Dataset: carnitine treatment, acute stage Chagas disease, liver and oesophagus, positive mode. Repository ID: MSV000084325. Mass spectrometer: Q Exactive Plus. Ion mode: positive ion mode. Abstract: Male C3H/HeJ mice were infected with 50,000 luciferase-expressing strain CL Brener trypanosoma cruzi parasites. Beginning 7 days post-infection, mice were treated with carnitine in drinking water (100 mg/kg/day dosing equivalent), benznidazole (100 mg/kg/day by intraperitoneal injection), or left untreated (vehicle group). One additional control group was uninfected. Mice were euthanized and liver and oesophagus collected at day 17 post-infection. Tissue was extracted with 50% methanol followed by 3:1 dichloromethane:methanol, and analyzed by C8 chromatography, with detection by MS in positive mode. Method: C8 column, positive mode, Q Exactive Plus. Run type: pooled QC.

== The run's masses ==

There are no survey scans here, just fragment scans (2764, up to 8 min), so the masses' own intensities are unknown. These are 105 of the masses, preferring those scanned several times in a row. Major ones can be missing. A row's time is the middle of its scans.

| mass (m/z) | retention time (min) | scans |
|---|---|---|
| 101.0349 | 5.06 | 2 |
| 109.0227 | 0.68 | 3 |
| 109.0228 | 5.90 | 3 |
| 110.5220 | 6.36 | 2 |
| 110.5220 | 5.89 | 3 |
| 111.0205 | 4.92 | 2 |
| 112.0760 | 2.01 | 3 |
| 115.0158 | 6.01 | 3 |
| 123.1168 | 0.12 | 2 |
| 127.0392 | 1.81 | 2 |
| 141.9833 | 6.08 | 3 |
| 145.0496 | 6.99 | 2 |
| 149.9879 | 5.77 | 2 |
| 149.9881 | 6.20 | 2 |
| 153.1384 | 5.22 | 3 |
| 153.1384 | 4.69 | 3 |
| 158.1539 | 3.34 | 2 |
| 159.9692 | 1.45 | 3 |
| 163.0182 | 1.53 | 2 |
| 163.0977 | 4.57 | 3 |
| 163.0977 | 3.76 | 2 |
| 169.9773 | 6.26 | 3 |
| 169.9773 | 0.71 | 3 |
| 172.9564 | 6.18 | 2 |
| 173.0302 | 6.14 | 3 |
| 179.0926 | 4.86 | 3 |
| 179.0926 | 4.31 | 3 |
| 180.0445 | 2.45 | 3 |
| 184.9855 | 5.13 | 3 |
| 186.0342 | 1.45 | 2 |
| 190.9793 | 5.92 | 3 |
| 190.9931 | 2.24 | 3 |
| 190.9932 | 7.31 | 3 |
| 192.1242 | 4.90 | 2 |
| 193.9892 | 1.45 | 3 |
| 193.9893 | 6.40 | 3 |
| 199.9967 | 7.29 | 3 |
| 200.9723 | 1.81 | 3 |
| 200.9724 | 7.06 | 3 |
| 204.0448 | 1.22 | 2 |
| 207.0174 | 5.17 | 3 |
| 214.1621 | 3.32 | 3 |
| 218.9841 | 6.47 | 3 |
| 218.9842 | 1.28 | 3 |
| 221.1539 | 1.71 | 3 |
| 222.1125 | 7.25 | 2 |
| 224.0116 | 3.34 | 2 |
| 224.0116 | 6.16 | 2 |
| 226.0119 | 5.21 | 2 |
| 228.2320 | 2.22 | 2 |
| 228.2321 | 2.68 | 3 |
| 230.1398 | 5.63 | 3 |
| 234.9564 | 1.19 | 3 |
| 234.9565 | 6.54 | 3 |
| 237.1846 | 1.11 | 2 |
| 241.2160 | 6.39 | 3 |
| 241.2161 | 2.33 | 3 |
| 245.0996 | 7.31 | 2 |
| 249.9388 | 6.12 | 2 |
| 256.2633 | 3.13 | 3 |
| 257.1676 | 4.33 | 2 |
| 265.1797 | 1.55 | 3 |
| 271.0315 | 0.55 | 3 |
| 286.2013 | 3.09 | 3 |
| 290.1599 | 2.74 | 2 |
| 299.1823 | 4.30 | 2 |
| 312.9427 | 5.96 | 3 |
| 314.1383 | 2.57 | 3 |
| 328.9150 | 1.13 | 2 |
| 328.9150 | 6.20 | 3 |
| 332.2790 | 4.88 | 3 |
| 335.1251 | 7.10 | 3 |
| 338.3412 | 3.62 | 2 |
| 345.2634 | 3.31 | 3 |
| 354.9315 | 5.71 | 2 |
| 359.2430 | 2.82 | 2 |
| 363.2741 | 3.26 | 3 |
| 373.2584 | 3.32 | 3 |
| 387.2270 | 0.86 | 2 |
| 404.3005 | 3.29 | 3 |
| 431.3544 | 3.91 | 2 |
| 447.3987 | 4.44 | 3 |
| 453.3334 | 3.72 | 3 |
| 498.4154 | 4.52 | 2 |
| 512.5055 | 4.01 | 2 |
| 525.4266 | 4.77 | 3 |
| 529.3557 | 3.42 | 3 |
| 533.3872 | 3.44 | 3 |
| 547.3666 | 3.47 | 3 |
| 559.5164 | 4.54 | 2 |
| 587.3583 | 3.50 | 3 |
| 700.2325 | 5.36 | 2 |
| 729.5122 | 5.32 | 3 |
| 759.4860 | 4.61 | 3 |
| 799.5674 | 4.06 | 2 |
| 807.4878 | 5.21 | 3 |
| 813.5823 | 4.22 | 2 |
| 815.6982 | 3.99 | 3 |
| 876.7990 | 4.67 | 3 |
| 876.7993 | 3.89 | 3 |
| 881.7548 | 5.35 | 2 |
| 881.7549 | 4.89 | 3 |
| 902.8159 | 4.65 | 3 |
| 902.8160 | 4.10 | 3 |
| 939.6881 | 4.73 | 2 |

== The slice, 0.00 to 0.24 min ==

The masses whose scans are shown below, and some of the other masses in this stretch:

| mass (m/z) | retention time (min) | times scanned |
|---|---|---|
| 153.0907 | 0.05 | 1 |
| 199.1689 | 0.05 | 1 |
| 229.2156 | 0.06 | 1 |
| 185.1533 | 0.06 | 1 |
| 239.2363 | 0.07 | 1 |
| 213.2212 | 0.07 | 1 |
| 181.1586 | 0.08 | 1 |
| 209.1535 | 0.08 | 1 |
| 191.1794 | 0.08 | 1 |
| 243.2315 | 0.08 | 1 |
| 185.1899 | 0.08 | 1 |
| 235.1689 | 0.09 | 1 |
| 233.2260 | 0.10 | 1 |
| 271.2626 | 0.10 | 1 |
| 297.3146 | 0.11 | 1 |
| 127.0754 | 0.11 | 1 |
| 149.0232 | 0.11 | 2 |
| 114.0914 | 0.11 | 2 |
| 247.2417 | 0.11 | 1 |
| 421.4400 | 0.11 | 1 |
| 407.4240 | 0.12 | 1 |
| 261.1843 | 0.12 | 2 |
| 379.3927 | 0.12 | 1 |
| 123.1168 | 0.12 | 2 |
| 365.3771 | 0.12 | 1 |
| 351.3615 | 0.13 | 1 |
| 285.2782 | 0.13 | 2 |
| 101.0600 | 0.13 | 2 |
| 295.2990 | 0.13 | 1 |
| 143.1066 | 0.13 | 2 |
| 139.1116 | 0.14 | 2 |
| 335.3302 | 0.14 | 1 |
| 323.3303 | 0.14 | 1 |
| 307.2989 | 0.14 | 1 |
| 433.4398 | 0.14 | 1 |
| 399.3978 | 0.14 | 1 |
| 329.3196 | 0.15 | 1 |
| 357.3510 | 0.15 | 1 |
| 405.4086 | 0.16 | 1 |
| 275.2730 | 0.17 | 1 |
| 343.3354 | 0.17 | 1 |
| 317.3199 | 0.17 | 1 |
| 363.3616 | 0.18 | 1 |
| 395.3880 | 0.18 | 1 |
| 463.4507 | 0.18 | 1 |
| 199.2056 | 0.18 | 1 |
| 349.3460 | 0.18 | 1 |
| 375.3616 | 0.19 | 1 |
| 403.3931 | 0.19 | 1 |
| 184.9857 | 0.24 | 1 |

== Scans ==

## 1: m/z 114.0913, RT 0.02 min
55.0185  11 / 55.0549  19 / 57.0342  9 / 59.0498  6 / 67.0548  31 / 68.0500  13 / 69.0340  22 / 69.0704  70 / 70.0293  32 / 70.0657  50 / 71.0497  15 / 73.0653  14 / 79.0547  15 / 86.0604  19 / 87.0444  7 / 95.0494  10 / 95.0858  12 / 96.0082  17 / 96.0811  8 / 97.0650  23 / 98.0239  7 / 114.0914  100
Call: Ion formula C6H12NO+; adduct and structure open.
Fragment ions:
114.0914: C6H12NO+ precursor
97.0650: C6H9O+ loss of NH3
96.0811: C6H10N+ loss of H2O
86.0604: C4H8NO+ loss of C2H4
79.0547: C6H7+ loss of H2O + NH3
73.0653: C4H9O+ loss of C2H3N
71.0497: C4H7O+ loss of C2H5N
70.0657: C4H8N+ loss of C2H4O
70.0293: C3H4NO+ loss of C3H8
69.0704: C5H9+ loss of CH3NO
69.0340: C4H5O+ loss of C2H7N
68.0500: C4H6N+ loss of C2H6O
67.0548: C5H7+ loss of CH5NO
59.0498: C3H7O+ loss of C3H5N
57.0342: C3H5O+ loss of C3H7N
55.0549: C4H7+ loss of C2H5NO
55.0185: C3H3O+ loss of C3H9N

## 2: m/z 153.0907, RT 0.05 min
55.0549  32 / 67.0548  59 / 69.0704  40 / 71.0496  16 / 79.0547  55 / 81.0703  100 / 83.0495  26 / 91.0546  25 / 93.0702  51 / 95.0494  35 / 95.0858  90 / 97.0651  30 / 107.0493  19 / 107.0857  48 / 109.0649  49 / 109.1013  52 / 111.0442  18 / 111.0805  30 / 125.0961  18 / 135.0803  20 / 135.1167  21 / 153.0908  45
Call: Ion formula C9H13O2+; adduct and structure open.
Fragment ions:
153.0908: C9H13O2+ precursor
135.0803: C9H11O+ loss of H2O
125.0961: C8H13O+ loss of CO
111.0805: C7H11O+ loss of C2H2O
111.0442: C6H7O2+ loss of C3H6
109.1013: C8H13+ loss of CO2
109.0649: C7H9O+ loss of C2H4O
107.0857: C8H11+ loss of CH2O2
107.0493: C7H7O+ loss of C2H6O
97.0651: C6H9O+ loss of C3H4O
95.0858: C7H11+ loss of C2H2O2
95.0494: C6H7O+ loss of C3H6O
93.0702: C7H9+ loss of C2H4O2
91.0546: C7H7+ loss of C2H6O2
83.0495: C5H7O+ loss of C4H6O
81.0703: C6H9+ loss of C3H4O2
79.0547: C6H7+ loss of C3H6O2
71.0496: C4H7O+ loss of C5H6O
69.0704: C5H9+ loss of C4H4O2
67.0548: C5H7+ loss of C4H6O2
55.0549: C4H7+ loss of C5H6O2

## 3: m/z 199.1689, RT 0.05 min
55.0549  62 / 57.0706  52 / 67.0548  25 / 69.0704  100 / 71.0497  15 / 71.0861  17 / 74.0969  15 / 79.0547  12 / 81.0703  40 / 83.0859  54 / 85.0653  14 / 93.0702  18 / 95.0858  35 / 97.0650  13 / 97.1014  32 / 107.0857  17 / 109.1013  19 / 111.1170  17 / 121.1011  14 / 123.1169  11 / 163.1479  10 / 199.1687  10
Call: Ion C12H23O2+, likely [M+H]+ of C12H22O2; structure open.
Fragment ions:
199.1687: C12H23O2+ precursor
163.1479: C12H19+ loss of 2 H2O
123.1169: C9H15+ loss of C3H8O2
121.1011: C9H13+
111.1170: C8H15+ loss of C4H8O2
109.1013: C8H13+ loss of C4H10O2
107.0857: C8H11+
97.1014: C7H13+ loss of C5H10O2
97.0650: C6H9O+ loss of C6H14O
95.0858: C7H11+ loss of C5H12O2
93.0702: C7H9+
85.0653: C5H9O+ loss of C7H14O
83.0859: C6H11+ loss of C6H12O2
81.0703: C6H9+ loss of C6H14O2
79.0547: C6H7+
71.0861: C5H11+ loss of C7H12O2
71.0497: C4H7O+ loss of C8H16O
69.0704: C5H9+ loss of C7H14O2
67.0548: C5H7+ loss of C7H16O2
57.0706: C4H9+ loss of C8H14O2
55.0549: C4H7+ loss of C8H16O2
Structure candidates for C12H22O2 [M+H]+, most likely first:
5-Dodecanolide, CCCCCCCC1CCCC(=O)O1 0.06
oct-7-enyl 2-methylpropanoate, C=CCCCCCCOC(=O)C(C)C 0.04
something else 0.90

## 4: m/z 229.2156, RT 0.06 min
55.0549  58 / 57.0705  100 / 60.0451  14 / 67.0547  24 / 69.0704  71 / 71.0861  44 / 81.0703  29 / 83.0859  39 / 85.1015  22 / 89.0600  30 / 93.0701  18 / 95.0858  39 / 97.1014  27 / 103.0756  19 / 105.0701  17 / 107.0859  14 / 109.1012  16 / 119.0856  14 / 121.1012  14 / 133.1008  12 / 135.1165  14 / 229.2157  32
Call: Ion C14H29O2+, likely [M+H]+ of C14H28O2; structure open.
Fragment ions:
229.2157: C14H29O2+ precursor
121.1012: C9H13+
109.1012: C8H13+
107.0859: C8H11+
103.0756: C5H11O2+ loss of C9H18
97.1014: C7H13+ loss of C7H16O2
95.0858: C7H11+
93.0701: C7H9+
85.1015: C6H13+ loss of C8H16O2
83.0859: C6H11+ loss of C8H18O2
81.0703: C6H9+
71.0861: C5H11+ loss of C9H18O2
69.0704: C5H9+ loss of C9H20O2
67.0547: C5H7+
57.0705: C4H9+ loss of C10H20O2
55.0549: C4H7+ loss of C10H22O2

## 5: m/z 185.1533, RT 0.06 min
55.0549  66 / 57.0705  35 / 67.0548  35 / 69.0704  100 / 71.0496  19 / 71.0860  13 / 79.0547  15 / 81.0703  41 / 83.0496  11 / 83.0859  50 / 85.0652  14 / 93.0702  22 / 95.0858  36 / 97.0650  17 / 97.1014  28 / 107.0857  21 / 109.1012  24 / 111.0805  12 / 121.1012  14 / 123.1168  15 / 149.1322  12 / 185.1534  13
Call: Ion C11H21O2+, likely [M+H]+ of C11H20O2; structure open.
Fragment ions:
185.1534: C11H21O2+ precursor
149.1322: C11H17+ loss of 2 H2O
123.1168: C9H15+ loss of C2H6O2
121.1012: C9H13+
111.0805: C7H11O+ loss of C4H10O
109.1012: C8H13+ loss of C3H8O2
107.0857: C8H11+
97.1014: C7H13+ loss of C4H8O2
97.0650: C6H9O+ loss of C5H12O
95.0858: C7H11+ loss of C4H10O2
93.0702: C7H9+
85.0652: C5H9O+ loss of C6H12O
83.0859: C6H11+ loss of C5H10O2
83.0496: C5H7O+ loss of C6H14O
81.0703: C6H9+ loss of C5H12O2
79.0547: C6H7+
71.0860: C5H11+ loss of C6H10O2
71.0496: C4H7O+ loss of C7H14O
69.0704: C5H9+ loss of C6H12O2
67.0548: C5H7+ loss of C6H14O2
57.0705: C4H9+ loss of C7H12O2
55.0549: C4H7+ loss of C7H14O2

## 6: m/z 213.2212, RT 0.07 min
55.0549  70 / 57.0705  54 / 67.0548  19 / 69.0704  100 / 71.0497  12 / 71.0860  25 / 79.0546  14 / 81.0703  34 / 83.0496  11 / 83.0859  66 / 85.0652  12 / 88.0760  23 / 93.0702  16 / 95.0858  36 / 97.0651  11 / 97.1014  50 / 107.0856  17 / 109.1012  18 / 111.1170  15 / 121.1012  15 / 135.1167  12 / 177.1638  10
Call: Ion C14H29O+, likely [M+H]+ of C14H28O; structure open. Class: Fatty Acyls.
Fragment ions:
111.1170: C8H15+ loss of C6H14O
109.1012: C8H13+
97.1014: C7H13+ loss of C7H16O
95.0858: C7H11+
85.0652: C5H9O+ loss of C9H20
83.0859: C6H11+ loss of C8H18O
81.0703: C6H9+
71.0860: C5H11+ loss of C9H18O
71.0497: C4H7O+ loss of C10H22
69.0704: C5H9+ loss of C9H20O
67.0548: C5H7+
57.0705: C4H9+ loss of C10H20O
55.0549: C4H7+ loss of C10H22O

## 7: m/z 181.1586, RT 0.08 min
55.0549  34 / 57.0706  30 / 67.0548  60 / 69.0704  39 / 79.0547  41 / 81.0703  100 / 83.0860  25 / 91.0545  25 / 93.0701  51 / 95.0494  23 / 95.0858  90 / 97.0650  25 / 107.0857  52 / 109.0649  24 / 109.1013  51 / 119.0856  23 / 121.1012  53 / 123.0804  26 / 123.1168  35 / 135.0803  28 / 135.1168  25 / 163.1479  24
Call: Elutes with scan 3, and the two masses fit one molecule, C12H22O2, as [M+H]+ there and [M+H-H2O]+ here. That would make the ion C12H21O+.
Fragment ions:
163.1479: C12H19+ loss of H2O
135.1168: C10H15+ loss of C2H6O
123.1168: C9H15+ loss of C3H6O
123.0804: C8H11O+ loss of C4H10
121.1012: C9H13+ loss of C3H8O
119.0856: C9H11+
109.1013: C8H13+ loss of C4H8O
109.0649: C7H9O+ loss of C5H12
107.0857: C8H11+ loss of C4H10O
97.0650: C6H9O+ loss of C6H12
95.0858: C7H11+ loss of C5H10O
95.0494: C6H7O+ loss of C6H14
93.0701: C7H9+ loss of C5H12O
91.0545: C7H7+
83.0860: C6H11+ loss of C6H10O
81.0703: C6H9+ loss of C6H12O
79.0547: C6H7+ loss of C6H14O
69.0704: C5H9+ loss of C7H12O
67.0548: C5H7+ loss of C7H14O
57.0706: C4H9+ loss of C8H12O
55.0549: C4H7+ loss of C8H14O

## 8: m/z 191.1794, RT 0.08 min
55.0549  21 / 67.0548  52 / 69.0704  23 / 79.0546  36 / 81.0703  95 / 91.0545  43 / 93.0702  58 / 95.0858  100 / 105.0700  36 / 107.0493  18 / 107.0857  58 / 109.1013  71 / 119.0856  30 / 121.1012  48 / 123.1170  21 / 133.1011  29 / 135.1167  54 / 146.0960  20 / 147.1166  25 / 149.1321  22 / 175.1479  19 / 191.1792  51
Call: Precursor ion composition C14H23+; no structure assigned.
Fragment ions:
191.1792: C14H23+ precursor
175.1479: C13H19+ loss of CH4
149.1321: C11H17+ loss of C3H6
147.1166: C11H15+ loss of C3H8
135.1167: C10H15+ loss of C4H8
133.1011: C10H13+ loss of C4H10
123.1170: C9H15+ loss of C5H8
121.1012: C9H13+ loss of C5H10
119.0856: C9H11+ loss of C5H12
109.1013: C8H13+ loss of C6H10
107.0857: C8H11+ loss of C6H12
105.0700: C8H9+ loss of C6H14
95.0858: C7H11+ loss of C7H12
93.0702: C7H9+ loss of C7H14
91.0545: C7H7+ loss of C7H16
81.0703: C6H9+ loss of C8H14
79.0546: C6H7+ loss of C8H16
69.0704: C5H9+ loss of C9H14
67.0548: C5H7+ loss of C9H16
55.0549: C4H7+ loss of C10H16

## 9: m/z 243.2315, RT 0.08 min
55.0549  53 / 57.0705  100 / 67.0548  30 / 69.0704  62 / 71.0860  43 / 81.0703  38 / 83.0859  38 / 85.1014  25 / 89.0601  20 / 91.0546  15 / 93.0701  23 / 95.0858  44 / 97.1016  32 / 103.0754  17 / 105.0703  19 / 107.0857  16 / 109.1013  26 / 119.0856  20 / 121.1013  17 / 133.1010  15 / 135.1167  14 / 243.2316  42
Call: C15H30O2, [M+H]+: Pentadecanoic acid or an isomer (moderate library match). CCCCCCCCCCCCCCC(=O)O Chain, branch and double-bond positions are not determined.
Fragment ions:
243.2316: C15H31O2+ precursor
103.0754: C5H11O2+ loss of C10H20
97.1016: C7H13+ loss of C8H18O2
95.0858: C7H11+
93.0701: C7H9+
85.1014: C6H13+ loss of C9H18O2
83.0859: C6H11+ loss of C9H20O2
81.0703: C6H9+
71.0860: C5H11+ loss of C10H20O2
69.0704: C5H9+ loss of C10H22O2
67.0548: C5H7+
57.0705: C4H9+ loss of C11H22O2
55.0549: C4H7+ loss of C11H24O2

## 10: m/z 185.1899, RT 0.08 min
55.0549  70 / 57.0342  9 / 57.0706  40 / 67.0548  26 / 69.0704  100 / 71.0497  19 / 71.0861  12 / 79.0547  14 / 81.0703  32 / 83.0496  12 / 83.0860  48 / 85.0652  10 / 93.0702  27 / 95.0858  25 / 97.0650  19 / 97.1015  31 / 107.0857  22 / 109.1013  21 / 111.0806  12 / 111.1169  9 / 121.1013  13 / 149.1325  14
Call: Ion C12H25O+, likely [M+H]+ of C12H24O; structure open.
Fragment ions:
111.1169: C8H15+ loss of C4H10O
97.1015: C7H13+ loss of C5H12O
95.0858: C7H11+
85.0652: C5H9O+ loss of C7H16
83.0860: C6H11+ loss of C6H14O
81.0703: C6H9+
71.0861: C5H11+ loss of C7H14O
71.0497: C4H7O+ loss of C8H18
69.0704: C5H9+ loss of C7H16O
67.0548: C5H7+
57.0706: C4H9+ loss of C8H16O
57.0342: C3H5O+ loss of C9H20
55.0549: C4H7+ loss of C8H18O

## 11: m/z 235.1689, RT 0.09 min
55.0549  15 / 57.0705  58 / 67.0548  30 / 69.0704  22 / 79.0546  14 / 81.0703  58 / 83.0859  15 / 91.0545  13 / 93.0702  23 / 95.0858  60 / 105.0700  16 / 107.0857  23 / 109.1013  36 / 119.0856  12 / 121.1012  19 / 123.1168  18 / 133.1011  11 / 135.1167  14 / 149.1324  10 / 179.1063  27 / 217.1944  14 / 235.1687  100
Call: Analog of b-Caryophyllene oxide (C=C1CCC2OC2(C)CCC2C1CC2(C)C); mass difference +13.9793, +O -H2. Formula C15H22O2, [M+H]+. Likely change: CH2 oxidized to a carbonyl. The formula is firmer than the structure.
Fragment ions:
235.1687: C15H23O2+ precursor
179.1063: C11H15O2+ loss of C4H8
149.1324: C11H17+ loss of C4H6O2
135.1167: C10H15+ loss of C5H8O2
133.1011: C10H13+ loss of C5H10O2
123.1168: C9H15+ loss of C6H8O2
121.1012: C9H13+ loss of C6H10O2
119.0856: C9H11+ loss of C6H12O2
109.1013: C8H13+ loss of C7H10O2
107.0857: C8H11+ loss of C7H12O2
105.0700: C8H9+ loss of C7H14O2
95.0858: C7H11+ loss of C8H12O2
93.0702: C7H9+ loss of C8H14O2
91.0545: C7H7+ loss of C8H16O2
83.0859: C6H11+ loss of C9H12O2
81.0703: C6H9+ loss of C9H14O2
79.0546: C6H7+ loss of C9H16O2
69.0704: C5H9+ loss of C10H14O2
67.0548: C5H7+ loss of C10H16O2
57.0705: C4H9+ loss of C11H14O2
55.0549: C4H7+ loss of C11H16O2

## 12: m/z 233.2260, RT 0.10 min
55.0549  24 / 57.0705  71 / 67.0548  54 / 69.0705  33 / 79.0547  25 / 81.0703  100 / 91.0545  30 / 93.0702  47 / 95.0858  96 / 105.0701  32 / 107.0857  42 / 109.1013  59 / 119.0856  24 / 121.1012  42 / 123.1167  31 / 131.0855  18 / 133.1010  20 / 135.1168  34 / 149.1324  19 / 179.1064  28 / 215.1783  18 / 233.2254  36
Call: Ion formula C17H29+; adduct and structure open.
Fragment ions:
233.2254: C17H29+ precursor
149.1324: C11H17+ loss of C6H12
135.1168: C10H15+ loss of C7H14
133.1010: C10H13+ loss of C7H16
123.1167: C9H15+ loss of C8H14
121.1012: C9H13+ loss of C8H16
119.0856: C9H11+ loss of C8H18
109.1013: C8H13+ loss of C9H16
107.0857: C8H11+ loss of C9H18
105.0701: C8H9+ loss of C9H20
95.0858: C7H11+ loss of C10H18
93.0702: C7H9+ loss of C10H20
91.0545: C7H7+ loss of C10H22
81.0703: C6H9+ loss of C11H20
79.0547: C6H7+ loss of C11H22
69.0705: C5H9+ loss of C12H20
67.0548: C5H7+ loss of C12H22
57.0705: C4H9+ loss of C13H20
55.0549: C4H7+ loss of C13H22

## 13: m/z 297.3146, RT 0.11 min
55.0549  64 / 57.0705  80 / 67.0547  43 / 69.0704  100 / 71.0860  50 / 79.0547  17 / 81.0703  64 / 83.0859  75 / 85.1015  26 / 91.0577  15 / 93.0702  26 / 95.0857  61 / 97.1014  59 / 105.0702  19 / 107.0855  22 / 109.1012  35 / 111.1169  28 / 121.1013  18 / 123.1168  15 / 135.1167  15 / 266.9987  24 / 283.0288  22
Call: Ion formula C20H41O+; adduct and structure open.
Fragment ions:
123.1168: C9H15+
111.1169: C8H15+ loss of C12H26O
109.1012: C8H13+
97.1014: C7H13+
95.0857: C7H11+
85.1015: C6H13+
83.0859: C6H11+
81.0703: C6H9+
71.0860: C5H11+
69.0704: C5H9+
67.0547: C5H7+
57.0705: C4H9+
55.0549: C4H7+

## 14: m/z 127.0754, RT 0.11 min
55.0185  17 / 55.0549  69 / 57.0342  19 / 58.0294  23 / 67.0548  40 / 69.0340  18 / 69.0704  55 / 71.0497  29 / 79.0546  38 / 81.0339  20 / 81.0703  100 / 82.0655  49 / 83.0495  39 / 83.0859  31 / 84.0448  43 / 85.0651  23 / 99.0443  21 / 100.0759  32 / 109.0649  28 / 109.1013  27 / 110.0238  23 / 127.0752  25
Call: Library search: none. No confident formula. Neutral losses: H2O to 109.0649, CO2 to 83.0859, CH2O2 to 81.0703, C2H4O2 to 67.0548. Low-mass fragments fit 109.0649 C7H9O+, 99.0443 C5H7O2+, 85.0651 C5H9O+, 84.0448 C4H6NO+, 83.0859 C6H11+, 83.0495 C5H7O+, 82.0655 C5H8N+, 81.0703 C6H9+, 81.0339 C5H5O+, 79.0546 C6H7+, 71.0497 C4H7O+, 69.0704 C5H9+, 69.0340 C4H5O+, 67.0548 C5H7+, 58.0294 C2H4NO+, 57.0342 C3H5O+, 55.0549 C4H7+, 55.0185 C3H3O+.

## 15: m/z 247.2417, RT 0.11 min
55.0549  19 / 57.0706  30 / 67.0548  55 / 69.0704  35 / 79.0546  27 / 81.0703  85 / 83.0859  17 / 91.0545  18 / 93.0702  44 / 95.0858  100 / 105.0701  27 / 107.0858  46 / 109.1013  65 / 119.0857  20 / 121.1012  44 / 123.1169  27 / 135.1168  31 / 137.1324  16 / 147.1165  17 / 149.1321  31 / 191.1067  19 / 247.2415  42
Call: Ion formula C18H31+; adduct and structure open.
Fragment ions:
247.2415: C18H31+ precursor
149.1321: C11H17+ loss of C7H14
147.1165: C11H15+ loss of C7H16
137.1324: C10H17+ loss of C8H14
135.1168: C10H15+ loss of C8H16
123.1169: C9H15+ loss of C9H16
121.1012: C9H13+ loss of C9H18
119.0857: C9H11+ loss of C9H20
109.1013: C8H13+ loss of C10H18
107.0858: C8H11+ loss of C10H20
105.0701: C8H9+ loss of C10H22
95.0858: C7H11+ loss of C11H20
93.0702: C7H9+ loss of C11H22
91.0545: C7H7+ loss of C11H24
83.0859: C6H11+ loss of C12H20
81.0703: C6H9+ loss of C12H22
79.0546: C6H7+ loss of C12H24
69.0704: C5H9+ loss of C13H22
67.0548: C5H7+ loss of C13H24
57.0706: C4H9+ loss of C14H22
55.0549: C4H7+ loss of C14H24

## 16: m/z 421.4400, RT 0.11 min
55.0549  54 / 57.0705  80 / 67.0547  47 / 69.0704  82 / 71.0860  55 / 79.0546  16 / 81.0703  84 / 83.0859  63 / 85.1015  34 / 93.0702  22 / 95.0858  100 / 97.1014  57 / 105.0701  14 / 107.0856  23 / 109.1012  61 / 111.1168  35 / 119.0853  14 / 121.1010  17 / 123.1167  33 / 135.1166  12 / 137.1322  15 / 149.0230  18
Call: Best formula C29H56O as [M+H]+; not identified further.
Fragment ions:
137.1322: C10H17+
135.1166: C10H15+
123.1167: C9H15+
121.1010: C9H13+
111.1168: C8H15+
109.1012: C8H13+
107.0856: C8H11+
97.1014: C7H13+
95.0858: C7H11+
93.0702: C7H9+
85.1015: C6H13+
83.0859: C6H11+
81.0703: C6H9+
79.0546: C6H7+
71.0860: C5H11+
69.0704: C5H9+
67.0547: C5H7+
57.0705: C4H9+
55.0549: C4H7+

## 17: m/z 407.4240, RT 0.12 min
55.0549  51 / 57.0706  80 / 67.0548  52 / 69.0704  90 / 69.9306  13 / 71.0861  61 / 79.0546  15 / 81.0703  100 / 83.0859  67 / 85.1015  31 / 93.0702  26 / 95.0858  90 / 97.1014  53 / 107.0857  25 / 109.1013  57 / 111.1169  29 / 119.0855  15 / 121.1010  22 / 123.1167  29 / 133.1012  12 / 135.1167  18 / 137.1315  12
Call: Ion formula C28H55O+; adduct and structure open.
Fragment ions:
137.1315: C10H17+
135.1167: C10H15+
123.1167: C9H15+
121.1010: C9H13+
111.1169: C8H15+
109.1013: C8H13+
107.0857: C8H11+
97.1014: C7H13+
95.0858: C7H11+
93.0702: C7H9+
85.1015: C6H13+
83.0859: C6H11+
81.0703: C6H9+
79.0546: C6H7+
71.0861: C5H11+
69.0704: C5H9+
67.0548: C5H7+
57.0706: C4H9+
55.0549: C4H7+
Structure candidates for C28H54O [M+H]+, most likely first:
octacosa-19,22-dien-10-ol, CCCCCC=CCC=CCCCCCCCCC(O)CCCCCCCCC 0.09
octacosa-19,22-dien-11-ol, CCCCCC=CCC=CCCCCCCCC(O)CCCCCCCCCC 0.05
CCCCCCCCC=CCCCCCCCCCCCCCCCCC(C)=O (in silico) 0.03
something else 0.83

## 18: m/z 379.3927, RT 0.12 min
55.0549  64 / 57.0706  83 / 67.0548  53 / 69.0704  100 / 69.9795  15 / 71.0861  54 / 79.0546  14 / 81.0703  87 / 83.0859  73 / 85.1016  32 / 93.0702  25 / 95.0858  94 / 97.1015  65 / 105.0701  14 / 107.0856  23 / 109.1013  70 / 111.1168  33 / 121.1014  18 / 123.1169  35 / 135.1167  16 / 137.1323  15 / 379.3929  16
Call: Ion formula C26H51O+; adduct and structure open.
Fragment ions:
379.3929: C26H51O+ precursor
137.1323: C10H17+
135.1167: C10H15+
123.1169: C9H15+
121.1014: C9H13+
111.1168: C8H15+
109.1013: C8H13+
107.0856: C8H11+
97.1015: C7H13+
95.0858: C7H11+
93.0702: C7H9+
85.1016: C6H13+
83.0859: C6H11+
81.0703: C6H9+
79.0546: C6H7+
71.0861: C5H11+
69.0704: C5H9+
67.0548: C5H7+
57.0706: C4H9+
55.0549: C4H7+
Structure candidates for C26H50O [M+H]+, most likely first:
hexacos-3-en-2-one, CCCCCCCCCCCCCCCCCCCCCCC=CC(C)=O 0.42
something else 0.58

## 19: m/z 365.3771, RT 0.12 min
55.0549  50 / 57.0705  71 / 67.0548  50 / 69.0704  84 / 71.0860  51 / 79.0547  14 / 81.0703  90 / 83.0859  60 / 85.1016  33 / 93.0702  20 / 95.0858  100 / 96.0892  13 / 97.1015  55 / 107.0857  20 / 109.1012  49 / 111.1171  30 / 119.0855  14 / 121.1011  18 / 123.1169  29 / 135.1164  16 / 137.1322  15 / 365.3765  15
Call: Ion formula probably C25H49O+.
Fragment ions:
365.3765: C25H49O+ precursor
137.1322: C10H17+
135.1164: C10H15+
123.1169: C9H15+
121.1011: C9H13+
111.1171: C8H15+
109.1012: C8H13+
107.0857: C8H11+
97.1015: C7H13+
95.0858: C7H11+
93.0702: C7H9+
85.1016: C6H13+
83.0859: C6H11+
81.0703: C6H9+
79.0547: C6H7+
71.0860: C5H11+
69.0704: C5H9+
67.0548: C5H7+
57.0705: C4H9+
55.0549: C4H7+

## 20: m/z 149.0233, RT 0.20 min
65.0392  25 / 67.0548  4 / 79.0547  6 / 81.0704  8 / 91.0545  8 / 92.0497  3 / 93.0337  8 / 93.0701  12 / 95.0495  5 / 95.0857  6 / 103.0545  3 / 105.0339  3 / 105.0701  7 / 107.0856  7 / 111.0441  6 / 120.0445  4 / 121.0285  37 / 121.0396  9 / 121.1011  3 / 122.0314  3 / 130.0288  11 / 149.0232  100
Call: Ion formula C8H5O3+; adduct and structure open.

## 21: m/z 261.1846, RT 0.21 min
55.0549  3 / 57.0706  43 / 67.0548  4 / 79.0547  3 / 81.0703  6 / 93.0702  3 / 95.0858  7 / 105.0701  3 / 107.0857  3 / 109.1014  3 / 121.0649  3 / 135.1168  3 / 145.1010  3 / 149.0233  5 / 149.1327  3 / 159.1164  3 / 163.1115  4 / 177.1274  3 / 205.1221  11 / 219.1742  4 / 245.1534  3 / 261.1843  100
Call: Ion C17H25O2+, likely [M+H]+ of C17H24O2; structure open.
Fragment ions:
261.1843: C17H25O2+ precursor
245.1534: C16H21O2+ loss of CH4
219.1742: C15H23O+ loss of C2H2O
205.1221: C13H17O2+ loss of C4H8
177.1274: C12H17O+ loss of C5H8O
163.1115: C11H15O+ loss of C6H10O
159.1164: C12H15+ loss of C5H10O2
149.1327: C11H17+ loss of C6H8O2
145.1010: C11H13+ loss of C6H12O2
135.1168: C10H15+ loss of C7H10O2
121.0649: C8H9O+ loss of C9H16O
109.1014: C8H13+ loss of C9H12O2
107.0857: C8H11+ loss of C9H14O2
105.0701: C8H9+ loss of C9H16O2
95.0858: C7H11+ loss of C10H14O2
93.0702: C7H9+ loss of C10H16O2
81.0703: C6H9+ loss of C11H16O2
79.0547: C6H7+ loss of C11H18O2
67.0548: C5H7+ loss of C12H18O2
57.0706: C4H9+
55.0549: C4H7+

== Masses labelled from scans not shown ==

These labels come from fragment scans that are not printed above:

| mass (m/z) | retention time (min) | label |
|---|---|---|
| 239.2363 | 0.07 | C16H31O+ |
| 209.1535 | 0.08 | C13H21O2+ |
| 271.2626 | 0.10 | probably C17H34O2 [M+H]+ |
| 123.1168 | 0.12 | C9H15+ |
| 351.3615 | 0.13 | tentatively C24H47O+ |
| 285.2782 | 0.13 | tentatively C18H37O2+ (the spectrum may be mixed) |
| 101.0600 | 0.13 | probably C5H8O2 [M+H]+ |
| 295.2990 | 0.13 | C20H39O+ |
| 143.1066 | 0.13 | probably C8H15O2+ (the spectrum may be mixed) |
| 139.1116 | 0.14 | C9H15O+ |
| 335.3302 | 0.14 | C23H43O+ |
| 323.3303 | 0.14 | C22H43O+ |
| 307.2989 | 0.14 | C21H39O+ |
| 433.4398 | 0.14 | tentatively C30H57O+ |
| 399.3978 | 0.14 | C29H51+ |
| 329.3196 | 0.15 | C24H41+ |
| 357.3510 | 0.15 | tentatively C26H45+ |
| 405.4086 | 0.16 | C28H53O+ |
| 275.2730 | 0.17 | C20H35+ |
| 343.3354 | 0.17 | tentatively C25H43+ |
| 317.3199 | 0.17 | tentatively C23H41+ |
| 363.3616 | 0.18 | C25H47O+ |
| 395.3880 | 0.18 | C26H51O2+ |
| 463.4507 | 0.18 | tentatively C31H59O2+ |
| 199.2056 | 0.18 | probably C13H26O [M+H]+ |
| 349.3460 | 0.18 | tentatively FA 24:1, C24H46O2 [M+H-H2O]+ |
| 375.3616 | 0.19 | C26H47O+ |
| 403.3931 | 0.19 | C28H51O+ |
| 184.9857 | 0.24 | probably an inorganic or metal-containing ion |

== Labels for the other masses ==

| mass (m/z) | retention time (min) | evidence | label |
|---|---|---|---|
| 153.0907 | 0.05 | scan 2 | C9H13O2+ |
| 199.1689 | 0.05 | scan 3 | probably C12H22O2 [M+H]+ |
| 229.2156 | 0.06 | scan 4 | probably C14H28O2 [M+H]+ |
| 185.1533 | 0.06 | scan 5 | probably C11H20O2 [M+H]+ |
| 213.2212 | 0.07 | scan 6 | probably C14H28O [M+H]+ |
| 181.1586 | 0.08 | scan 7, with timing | probably [M+H-H2O]+ of the molecule that gives 199.1689 (C12H22O2) |
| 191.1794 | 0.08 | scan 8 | C14H23+ |
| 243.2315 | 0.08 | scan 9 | tentatively Pentadecanoic acid or an isomer, C15H30O2 [M+H]+ |
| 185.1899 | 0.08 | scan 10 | probably C12H24O [M+H]+ |
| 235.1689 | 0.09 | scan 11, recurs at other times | probably C15H22O2 [M+H]+ (perhaps background, or a peak's tail) |
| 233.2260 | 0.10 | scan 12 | C17H29+ |
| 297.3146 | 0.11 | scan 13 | C20H41O+ |
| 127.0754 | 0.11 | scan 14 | no label |
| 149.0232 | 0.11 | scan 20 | probably C8H5O3+ |
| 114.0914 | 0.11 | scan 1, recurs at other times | C6H12NO+ (perhaps background, or a peak's tail) |
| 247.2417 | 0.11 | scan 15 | C18H31+ |
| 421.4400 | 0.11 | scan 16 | probably C29H56O [M+H]+ |
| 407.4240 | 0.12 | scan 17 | C28H55O+ |
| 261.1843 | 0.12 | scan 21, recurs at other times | probably C17H24O2 [M+H]+ (perhaps background, or a peak's tail) |
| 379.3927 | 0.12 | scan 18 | C26H51O+ |
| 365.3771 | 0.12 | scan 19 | tentatively C25H49O+ |

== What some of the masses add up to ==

- At 0.05 min, 2 masses probably come from one molecule, C12H22O2: 199.1689 [M+H]+ and 181.1586 [M+H-H2O]+.